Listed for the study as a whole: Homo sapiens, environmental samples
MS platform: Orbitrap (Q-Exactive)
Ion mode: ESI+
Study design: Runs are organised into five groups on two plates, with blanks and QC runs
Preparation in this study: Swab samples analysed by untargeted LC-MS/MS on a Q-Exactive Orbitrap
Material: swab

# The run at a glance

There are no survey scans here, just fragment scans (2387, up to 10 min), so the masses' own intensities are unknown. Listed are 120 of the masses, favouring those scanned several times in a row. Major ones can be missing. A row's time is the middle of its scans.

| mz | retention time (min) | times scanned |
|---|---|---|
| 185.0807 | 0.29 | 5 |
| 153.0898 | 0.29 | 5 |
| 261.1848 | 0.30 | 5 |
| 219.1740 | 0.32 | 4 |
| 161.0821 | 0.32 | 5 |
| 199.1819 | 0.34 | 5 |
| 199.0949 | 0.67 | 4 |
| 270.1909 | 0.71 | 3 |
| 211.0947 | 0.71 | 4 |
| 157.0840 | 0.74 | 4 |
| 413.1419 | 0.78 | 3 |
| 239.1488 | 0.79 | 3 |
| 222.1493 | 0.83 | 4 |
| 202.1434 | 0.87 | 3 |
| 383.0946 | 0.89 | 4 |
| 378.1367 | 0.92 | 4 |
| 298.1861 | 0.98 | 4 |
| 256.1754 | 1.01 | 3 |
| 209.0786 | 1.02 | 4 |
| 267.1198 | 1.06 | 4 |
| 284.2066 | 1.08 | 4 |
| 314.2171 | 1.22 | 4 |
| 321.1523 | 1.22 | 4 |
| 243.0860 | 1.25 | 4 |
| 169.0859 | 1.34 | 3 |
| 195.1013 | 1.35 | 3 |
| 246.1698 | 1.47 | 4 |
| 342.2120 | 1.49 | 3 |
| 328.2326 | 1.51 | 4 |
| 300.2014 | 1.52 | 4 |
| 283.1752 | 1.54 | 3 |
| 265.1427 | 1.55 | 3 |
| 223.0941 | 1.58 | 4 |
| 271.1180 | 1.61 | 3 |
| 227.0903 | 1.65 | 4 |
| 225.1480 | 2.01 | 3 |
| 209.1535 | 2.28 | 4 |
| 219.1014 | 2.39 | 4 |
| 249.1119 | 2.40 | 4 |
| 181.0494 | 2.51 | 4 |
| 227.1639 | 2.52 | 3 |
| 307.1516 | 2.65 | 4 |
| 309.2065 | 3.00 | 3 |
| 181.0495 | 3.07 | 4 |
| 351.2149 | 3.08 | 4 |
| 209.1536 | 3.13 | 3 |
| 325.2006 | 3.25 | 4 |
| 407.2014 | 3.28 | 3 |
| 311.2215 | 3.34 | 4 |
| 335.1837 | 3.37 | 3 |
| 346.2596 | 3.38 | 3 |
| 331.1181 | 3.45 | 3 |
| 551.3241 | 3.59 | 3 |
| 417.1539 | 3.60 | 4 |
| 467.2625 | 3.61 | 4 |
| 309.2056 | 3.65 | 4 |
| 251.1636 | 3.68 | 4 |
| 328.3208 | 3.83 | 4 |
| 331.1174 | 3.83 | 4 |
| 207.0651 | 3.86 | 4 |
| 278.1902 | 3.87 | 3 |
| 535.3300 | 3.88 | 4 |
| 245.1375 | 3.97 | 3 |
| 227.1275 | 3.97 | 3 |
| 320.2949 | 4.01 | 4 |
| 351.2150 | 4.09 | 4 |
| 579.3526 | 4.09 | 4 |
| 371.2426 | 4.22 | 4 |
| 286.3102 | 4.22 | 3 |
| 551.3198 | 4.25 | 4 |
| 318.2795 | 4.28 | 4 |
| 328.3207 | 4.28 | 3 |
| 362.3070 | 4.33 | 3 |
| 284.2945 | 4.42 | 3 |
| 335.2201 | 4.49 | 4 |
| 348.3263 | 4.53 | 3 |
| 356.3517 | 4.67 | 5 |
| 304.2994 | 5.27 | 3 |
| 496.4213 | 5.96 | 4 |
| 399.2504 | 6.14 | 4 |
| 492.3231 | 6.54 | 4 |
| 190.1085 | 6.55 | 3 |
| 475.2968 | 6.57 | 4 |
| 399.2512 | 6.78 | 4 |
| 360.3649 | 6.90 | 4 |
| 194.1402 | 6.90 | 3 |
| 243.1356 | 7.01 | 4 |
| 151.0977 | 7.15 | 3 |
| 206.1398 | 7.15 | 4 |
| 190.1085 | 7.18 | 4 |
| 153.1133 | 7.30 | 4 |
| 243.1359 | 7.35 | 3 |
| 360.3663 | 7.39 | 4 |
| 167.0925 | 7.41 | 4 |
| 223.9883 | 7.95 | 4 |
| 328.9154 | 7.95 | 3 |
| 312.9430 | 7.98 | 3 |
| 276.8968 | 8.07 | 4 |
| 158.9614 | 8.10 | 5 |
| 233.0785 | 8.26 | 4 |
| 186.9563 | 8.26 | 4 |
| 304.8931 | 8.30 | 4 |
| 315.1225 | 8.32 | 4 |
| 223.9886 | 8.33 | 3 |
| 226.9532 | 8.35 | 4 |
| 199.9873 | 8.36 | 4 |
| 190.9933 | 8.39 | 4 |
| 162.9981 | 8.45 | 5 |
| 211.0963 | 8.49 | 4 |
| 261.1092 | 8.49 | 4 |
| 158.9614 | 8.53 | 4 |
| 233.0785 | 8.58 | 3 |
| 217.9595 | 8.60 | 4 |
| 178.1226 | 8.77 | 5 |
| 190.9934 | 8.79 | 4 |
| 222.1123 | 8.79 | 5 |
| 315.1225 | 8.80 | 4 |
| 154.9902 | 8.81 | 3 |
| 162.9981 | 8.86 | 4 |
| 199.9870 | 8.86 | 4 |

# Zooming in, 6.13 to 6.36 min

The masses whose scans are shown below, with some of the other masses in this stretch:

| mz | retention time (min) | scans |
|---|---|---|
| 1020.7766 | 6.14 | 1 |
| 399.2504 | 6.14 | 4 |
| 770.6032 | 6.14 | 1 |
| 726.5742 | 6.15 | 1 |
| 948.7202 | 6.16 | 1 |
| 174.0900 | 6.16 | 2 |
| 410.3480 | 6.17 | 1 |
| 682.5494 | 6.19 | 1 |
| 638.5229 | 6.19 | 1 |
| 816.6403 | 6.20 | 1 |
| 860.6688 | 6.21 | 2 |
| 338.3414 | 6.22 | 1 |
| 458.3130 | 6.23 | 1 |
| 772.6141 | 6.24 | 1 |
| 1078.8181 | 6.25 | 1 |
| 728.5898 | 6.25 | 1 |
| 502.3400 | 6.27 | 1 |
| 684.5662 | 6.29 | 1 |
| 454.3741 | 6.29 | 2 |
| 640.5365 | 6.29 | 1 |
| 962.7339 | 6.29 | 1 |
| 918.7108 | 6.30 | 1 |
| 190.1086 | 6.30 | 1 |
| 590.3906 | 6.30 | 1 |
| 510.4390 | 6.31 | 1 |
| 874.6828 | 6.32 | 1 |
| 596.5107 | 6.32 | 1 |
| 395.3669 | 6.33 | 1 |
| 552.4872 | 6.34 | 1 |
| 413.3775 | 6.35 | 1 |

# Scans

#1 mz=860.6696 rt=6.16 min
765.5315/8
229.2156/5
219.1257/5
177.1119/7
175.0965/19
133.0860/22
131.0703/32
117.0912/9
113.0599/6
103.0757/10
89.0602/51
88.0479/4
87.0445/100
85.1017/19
Ion formula probably C44H94NO14+. This scan alone may not settle the call.
Peaks:
m/z 85.1017 C6H13+
m/z 87.0445 C4H7O2+
m/z 89.0602 C4H9O2+
m/z 103.0757 C5H11O2+
m/z 113.0599 C6H9O2+
m/z 117.0912 C6H13O2+
m/z 131.0703 C6H11O3+
m/z 133.0860 C6H13O3+
m/z 175.0965 C8H15O4+
m/z 177.1119 C8H17O4+
m/z 229.2156 C14H29O2+

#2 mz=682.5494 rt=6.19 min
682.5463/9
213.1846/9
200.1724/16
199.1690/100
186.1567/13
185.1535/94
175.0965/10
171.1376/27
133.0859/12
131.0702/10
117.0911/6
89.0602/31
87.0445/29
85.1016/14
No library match. No formula scored well. By mass alone: 133.0859 C6H13O3+, 131.0702 C6H11O3+, 117.0911 C6H13O2+, 89.0602 C4H9O2+, 87.0445 C4H7O2+, 85.1016 C6H13+. Often a marker: 89.0602 (polyethylene glycol unit); isomers are possible.

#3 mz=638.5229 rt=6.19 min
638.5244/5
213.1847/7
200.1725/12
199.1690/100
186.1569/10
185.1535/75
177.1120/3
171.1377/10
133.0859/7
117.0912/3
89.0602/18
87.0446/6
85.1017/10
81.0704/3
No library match. No formula scored well. By mass alone: 133.0859 C6H13O3+, 89.0602 C4H9O2+, 87.0446 C4H7O2+, 85.1017 C6H13+. Often a marker: 89.0602 (polyethylene glycol unit); isomers are possible.

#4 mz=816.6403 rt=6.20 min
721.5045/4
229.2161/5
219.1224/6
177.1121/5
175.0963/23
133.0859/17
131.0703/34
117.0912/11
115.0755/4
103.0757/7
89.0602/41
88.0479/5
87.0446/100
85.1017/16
Ion formula probably C42H90NO13+. This scan alone may not settle the call.
Peaks:
m/z 85.1017 C6H13+
m/z 87.0446 C4H7O2+
m/z 89.0602 C4H9O2+
m/z 103.0757 C5H11O2+
m/z 115.0755 C6H11O2+
m/z 117.0912 C6H13O2+
m/z 131.0703 C6H11O3+
m/z 133.0859 C6H13O3+
m/z 175.0963 C8H15O4+
m/z 177.1121 C8H17O4+
m/z 219.1224 C10H19O5+
m/z 229.2161 C14H29O2+

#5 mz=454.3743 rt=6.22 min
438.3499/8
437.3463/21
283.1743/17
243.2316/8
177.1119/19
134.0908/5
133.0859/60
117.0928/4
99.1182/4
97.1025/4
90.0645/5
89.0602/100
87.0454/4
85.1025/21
[M+NH4]+ of C23H48O7; a weak lead is CCCCCCCCCCCOCCOCCOCCOCCOCCOCCO or something close to it.
Peaks:
m/z 89.0602 C4H9O2+
m/z 133.0859 C6H13O3+
m/z 177.1119 C8H17O4+
m/z 243.2316 C15H31O2+
m/z 283.1743 C12H27O7+
m/z 437.3463 C23H49O7+

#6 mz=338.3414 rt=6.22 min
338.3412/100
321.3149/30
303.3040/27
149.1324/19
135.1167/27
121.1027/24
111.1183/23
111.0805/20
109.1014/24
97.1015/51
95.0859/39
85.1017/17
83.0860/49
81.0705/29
Ion C22H44NO+, likely [M+H]+ of C22H43NO; structure open.
Peaks:
m/z 81.0705 C6H9+
m/z 83.0860 C6H11+
m/z 85.1017 C6H13+
m/z 95.0859 C7H11+
m/z 97.1015 C7H13+
m/z 109.1014 C8H13+
m/z 111.0805 C7H11O+
m/z 135.1167 C10H15+
m/z 149.1324 C11H17+
m/z 303.3040 C22H39+
m/z 321.3149 C22H41O+
m/z 338.3412 precursor

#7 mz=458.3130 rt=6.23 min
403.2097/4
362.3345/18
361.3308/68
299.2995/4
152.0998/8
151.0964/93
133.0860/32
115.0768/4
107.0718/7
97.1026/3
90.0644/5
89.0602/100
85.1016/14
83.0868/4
Likely 2-[2-(2-pentadecoxyethoxy)ethoxy]ethyl hydrogen sulfate, CCCCCCCCCCCCCCCOCCOCCOCCOS(=O)(=O)O or a close isomer (C21H44O7S, [M+NH4]+). Class: Organic sulfuric acids and derivatives.
Peaks:
m/z 85.1016 C6H13+
m/z 89.0602 C4H9O2+
m/z 133.0860 C6H13O3+
m/z 151.0964 C6H15O4+
m/z 361.3308 C21H45O4+

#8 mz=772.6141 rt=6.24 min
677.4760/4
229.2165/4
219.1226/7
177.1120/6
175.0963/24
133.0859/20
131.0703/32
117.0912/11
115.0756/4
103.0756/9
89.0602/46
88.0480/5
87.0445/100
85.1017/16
[M+NH4]+ of C40H82O12; a weak lead is CCCCCCCCCCCCCCCCCCOCCOCCOCCOCCOCCOCCOCCOCCOCCOCCOCCO or something close to it. This scan alone may not settle the call.
Peaks:
m/z 85.1017 C6H13+
m/z 87.0445 C4H7O2+
m/z 89.0602 C4H9O2+
m/z 103.0756 C5H11O2+
m/z 115.0756 C6H11O2+
m/z 117.0912 C6H13O2+
m/z 131.0703 C6H11O3+
m/z 133.0859 C6H13O3+
m/z 175.0963 C8H15O4+
m/z 177.1120 C8H17O4+
m/z 219.1226 C10H19O5+

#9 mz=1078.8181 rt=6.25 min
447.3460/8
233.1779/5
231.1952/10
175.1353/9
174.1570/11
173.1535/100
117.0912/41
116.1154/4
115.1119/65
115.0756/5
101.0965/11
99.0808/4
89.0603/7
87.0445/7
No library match. No formula scored well. By mass alone: 173.1535 C10H21O2+, 117.0912 C6H13O2+, 115.1119 C7H15O+, 101.0965 C6H13O+, 89.0603 C4H9O2+, 87.0445 C4H7O2+.

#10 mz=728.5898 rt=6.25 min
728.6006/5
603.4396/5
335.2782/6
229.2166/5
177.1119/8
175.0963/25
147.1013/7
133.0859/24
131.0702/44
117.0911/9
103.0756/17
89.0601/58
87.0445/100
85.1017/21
Ion C38H82NO11+, likely [M+NH4]+ of C38H78O11; structure open. Class: Organooxygen compounds. This scan alone may not settle the call.
Peaks:
m/z 85.1017 C6H13+
m/z 87.0445 C4H7O2+
m/z 103.0756 C5H11O2+
m/z 117.0911 C6H13O2+
m/z 131.0702 C6H11O3+
m/z 147.1013 C7H15O3+
m/z 175.0963 C8H15O4+
m/z 229.2166 C14H29O2+
m/z 335.2782 C18H39O5+
Structure candidates for C38H78O11 [M+NH4]+, most likely first:
CCCCCCCCOC(C)COC(C)COC(C)COC(C)COC(C)COC(C)COC(C)COC(C)COC(C)COC(C)CO (0.12)
CCCCCCCCOCC(C)OCC(C)OCC(C)OCC(C)OCC(C)OCC(C)OCC(C)OCC(C)OCC(C)OCC(C)O (in silico) (0.10)
something else (0.78)

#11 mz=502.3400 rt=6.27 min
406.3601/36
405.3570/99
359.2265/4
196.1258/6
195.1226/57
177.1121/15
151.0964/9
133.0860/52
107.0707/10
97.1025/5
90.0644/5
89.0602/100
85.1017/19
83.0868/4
[M+NH4]+ of C23H48O8S; a weak lead is CCCCCCCCCCCCCCCOCCOCCOCCOCCOS(=O)(=O)O or something close to it. Class: Organic sulfuric acids and derivatives.
Peaks:
m/z 85.1017 C6H13+
m/z 89.0602 C4H9O2+
m/z 107.0707 C4H11O3+
m/z 133.0860 C6H13O3+
m/z 151.0964 C6H15O4+
m/z 177.1121 C8H17O4+
m/z 195.1226 C8H19O5+
m/z 405.3570 C23H49O5+

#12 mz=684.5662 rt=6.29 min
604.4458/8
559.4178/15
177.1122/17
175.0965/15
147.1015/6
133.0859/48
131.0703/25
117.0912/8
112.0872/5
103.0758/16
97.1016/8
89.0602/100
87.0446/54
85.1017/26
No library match. No formula scored well. By mass alone: 147.1015 C7H15O3+, 133.0859 C6H13O3+, 131.0703 C6H11O3+, 117.0912 C6H13O2+, 103.0758 C5H11O2+, 97.1016 C7H13+, 89.0602 C4H9O2+, 87.0446 C4H7O2+, 85.1017 C6H13+. Often a marker: 133.0859 (polyethylene glycol unit), 89.0602 (polyethylene glycol unit); isomers are possible.

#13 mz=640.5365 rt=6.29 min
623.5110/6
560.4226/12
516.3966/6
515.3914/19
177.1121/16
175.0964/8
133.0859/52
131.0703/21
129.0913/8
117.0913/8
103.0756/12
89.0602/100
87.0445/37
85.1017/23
[M+NH4]+ of C34H70O9; a weak lead is CCCCCCCCCCCCCCCCCCOCCOCCOCCOCCOCCOCCOCCOCCO or something close to it.
Peaks:
m/z 85.1017 C6H13+
m/z 87.0445 C4H7O2+
m/z 103.0756 C5H11O2+
m/z 117.0913 C6H13O2+
m/z 129.0913 C7H13O2+
m/z 131.0703 C6H11O3+
m/z 175.0964 C8H15O4+
m/z 623.5110 C34H71O9+

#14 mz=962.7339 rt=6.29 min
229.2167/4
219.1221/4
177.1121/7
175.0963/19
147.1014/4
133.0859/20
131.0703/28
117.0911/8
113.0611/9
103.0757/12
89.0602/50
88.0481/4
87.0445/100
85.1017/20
Ion formula probably C49H104NO16+. This scan alone may not settle the call.
Peaks:
m/z 85.1017 C6H13+
m/z 87.0445 C4H7O2+
m/z 89.0602 C4H9O2+
m/z 103.0757 C5H11O2+
m/z 117.0911 C6H13O2+
m/z 131.0703 C6H11O3+
m/z 133.0859 C6H13O3+
m/z 147.1014 C7H15O3+
m/z 175.0963 C8H15O4+
m/z 177.1121 C8H17O4+
m/z 219.1221 C10H19O5+
m/z 229.2167 C14H29O2+

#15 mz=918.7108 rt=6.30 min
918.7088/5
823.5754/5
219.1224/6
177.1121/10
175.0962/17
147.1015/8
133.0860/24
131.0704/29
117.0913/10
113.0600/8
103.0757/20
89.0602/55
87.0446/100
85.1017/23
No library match. No formula scored well. By mass alone: 147.1015 C7H15O3+, 133.0860 C6H13O3+, 131.0704 C6H11O3+, 117.0913 C6H13O2+, 113.0600 C6H9O2+, 103.0757 C5H11O2+, 89.0602 C4H9O2+, 87.0446 C4H7O2+, 85.1017 C6H13+. Often a marker: 133.0860 (polyethylene glycol unit), 89.0602 (polyethylene glycol unit); isomers are possible.

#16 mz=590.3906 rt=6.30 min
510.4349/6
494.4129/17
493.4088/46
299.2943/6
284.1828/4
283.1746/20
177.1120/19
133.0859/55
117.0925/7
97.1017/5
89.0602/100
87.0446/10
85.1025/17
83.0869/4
Ion formula probably C27H60NO10S+.
Peaks:
m/z 87.0446 C4H7O2+
m/z 89.0602 C4H9O2+
m/z 97.1017 C7H13+
m/z 133.0859 C6H13O3+
m/z 177.1120 C8H17O4+
m/z 283.1746 C12H27O7+
m/z 299.2943 C19H39O2+
m/z 493.4088 C27H57O7+
Structure candidates for C27H56O10S [M+NH4]+, most likely first:
CCCCCCCCCCCCCCCOCCOCCOCCOCCOCCOCCOS(=O)(=O)O (0.49)
something else (0.51)

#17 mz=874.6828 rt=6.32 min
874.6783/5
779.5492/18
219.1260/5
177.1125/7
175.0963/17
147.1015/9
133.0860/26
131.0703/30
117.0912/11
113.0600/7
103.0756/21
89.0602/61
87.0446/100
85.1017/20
Ion C45H96NO14+, likely [M+NH4]+ of C45H92O14; structure open. Class: Organooxygen compounds. This scan alone may not settle the call.
Peaks:
m/z 85.1017 C6H13+
m/z 87.0446 C4H7O2+
m/z 89.0602 C4H9O2+
m/z 103.0756 C5H11O2+
m/z 113.0600 C6H9O2+
m/z 117.0912 C6H13O2+
m/z 131.0703 C6H11O3+
m/z 133.0860 C6H13O3+
m/z 147.1015 C7H15O3+
m/z 175.0963 C8H15O4+
m/z 177.1125 C8H17O4+
m/z 874.6783 precursor

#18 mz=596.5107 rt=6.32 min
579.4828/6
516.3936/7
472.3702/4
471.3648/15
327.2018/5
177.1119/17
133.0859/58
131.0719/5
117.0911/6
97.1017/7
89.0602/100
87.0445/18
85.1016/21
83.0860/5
[M+NH4]+ of C32H66O8; a weak lead is CCCCCCCCCCCCCCCCCCOCCOCCOCCOCCOCCOCCOCCO or something close to it.
Peaks:
m/z 83.0860 C6H11+
m/z 85.1016 C6H13+
m/z 87.0445 C4H7O2+
m/z 97.1017 C7H13+
m/z 117.0911 C6H13O2+
m/z 327.2018 C14H31O8+
m/z 579.4828 C32H67O8+

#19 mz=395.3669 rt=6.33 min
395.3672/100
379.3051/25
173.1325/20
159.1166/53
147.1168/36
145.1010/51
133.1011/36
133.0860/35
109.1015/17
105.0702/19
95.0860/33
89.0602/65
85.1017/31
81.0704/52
Ion C29H47+, likely [M+H-2H2O]+ of C29H50O2; structure open.
Peaks:
m/z 81.0704 C6H9+
m/z 85.1017 C6H13+
m/z 95.0860 C7H11+
m/z 105.0702 C8H9+
m/z 109.1015 C8H13+
m/z 133.1011 C10H13+
m/z 145.1010 C11H13+
m/z 147.1168 C11H15+
m/z 159.1166 C12H15+
m/z 173.1325 C13H17+
m/z 395.3672 precursor

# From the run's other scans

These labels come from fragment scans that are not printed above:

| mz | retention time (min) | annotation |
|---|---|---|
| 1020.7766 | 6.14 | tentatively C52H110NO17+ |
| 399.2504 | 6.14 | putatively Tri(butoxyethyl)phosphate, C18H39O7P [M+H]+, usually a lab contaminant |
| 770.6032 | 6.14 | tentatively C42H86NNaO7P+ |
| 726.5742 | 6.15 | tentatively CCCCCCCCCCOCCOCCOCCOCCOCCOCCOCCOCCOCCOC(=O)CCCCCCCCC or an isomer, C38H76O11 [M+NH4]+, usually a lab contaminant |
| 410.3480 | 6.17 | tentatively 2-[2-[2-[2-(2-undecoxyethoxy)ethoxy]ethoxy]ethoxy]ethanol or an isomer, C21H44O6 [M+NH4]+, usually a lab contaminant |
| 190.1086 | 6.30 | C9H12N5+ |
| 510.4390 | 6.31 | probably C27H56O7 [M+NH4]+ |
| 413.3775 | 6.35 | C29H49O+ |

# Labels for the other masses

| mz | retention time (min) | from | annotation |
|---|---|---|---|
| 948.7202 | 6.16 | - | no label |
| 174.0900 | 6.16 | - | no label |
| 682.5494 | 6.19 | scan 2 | no label |
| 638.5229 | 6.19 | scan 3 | no label |
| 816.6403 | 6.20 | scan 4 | tentatively C42H90NO13+ |
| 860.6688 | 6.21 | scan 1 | tentatively C44H94NO14+ |
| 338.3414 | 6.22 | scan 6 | probably C22H43NO [M+H]+ |
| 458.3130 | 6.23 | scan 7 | likely 2-[2-(2-pentadecoxyethoxy)ethoxy]ethyl hydrogen sulfate or an isomer, C21H44O7S [M+NH4]+, usually a lab contaminant |
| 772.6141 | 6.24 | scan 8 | tentatively CCCCCCCCCCCCCCCCCCOCCOCCOCCOCCOCCOCCOCCOCCOCCOCCOCCO or an isomer, C40H82O12 [M+NH4]+, usually a lab contaminant |
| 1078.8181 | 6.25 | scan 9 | no label |
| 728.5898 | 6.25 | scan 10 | probably C38H78O11 [M+NH4]+ |
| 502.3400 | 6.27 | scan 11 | tentatively CCCCCCCCCCCCCCCOCCOCCOCCOCCOS(=O)(=O)O or an isomer, C23H48O8S [M+NH4]+, usually a lab contaminant |
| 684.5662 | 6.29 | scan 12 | no label |
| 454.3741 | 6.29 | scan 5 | tentatively CCCCCCCCCCCOCCOCCOCCOCCOCCOCCO or an isomer, C23H48O7 [M+NH4]+, usually a lab contaminant |
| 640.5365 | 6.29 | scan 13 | tentatively CCCCCCCCCCCCCCCCCCOCCOCCOCCOCCOCCOCCOCCOCCO or an isomer, C34H70O9 [M+NH4]+, usually a lab contaminant |
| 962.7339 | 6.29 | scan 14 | tentatively C49H104NO16+ |
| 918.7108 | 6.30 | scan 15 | no label |
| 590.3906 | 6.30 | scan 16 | tentatively C27H60NO10S+ |
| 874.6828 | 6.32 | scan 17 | probably C45H92O14 [M+NH4]+ |
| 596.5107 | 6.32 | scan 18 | tentatively CCCCCCCCCCCCCCCCCCOCCOCCOCCOCCOCCOCCOCCO or an isomer, C32H66O8 [M+NH4]+, usually a lab contaminant |
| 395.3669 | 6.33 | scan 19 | probably C29H50O2 [M+H-2H2O]+ |
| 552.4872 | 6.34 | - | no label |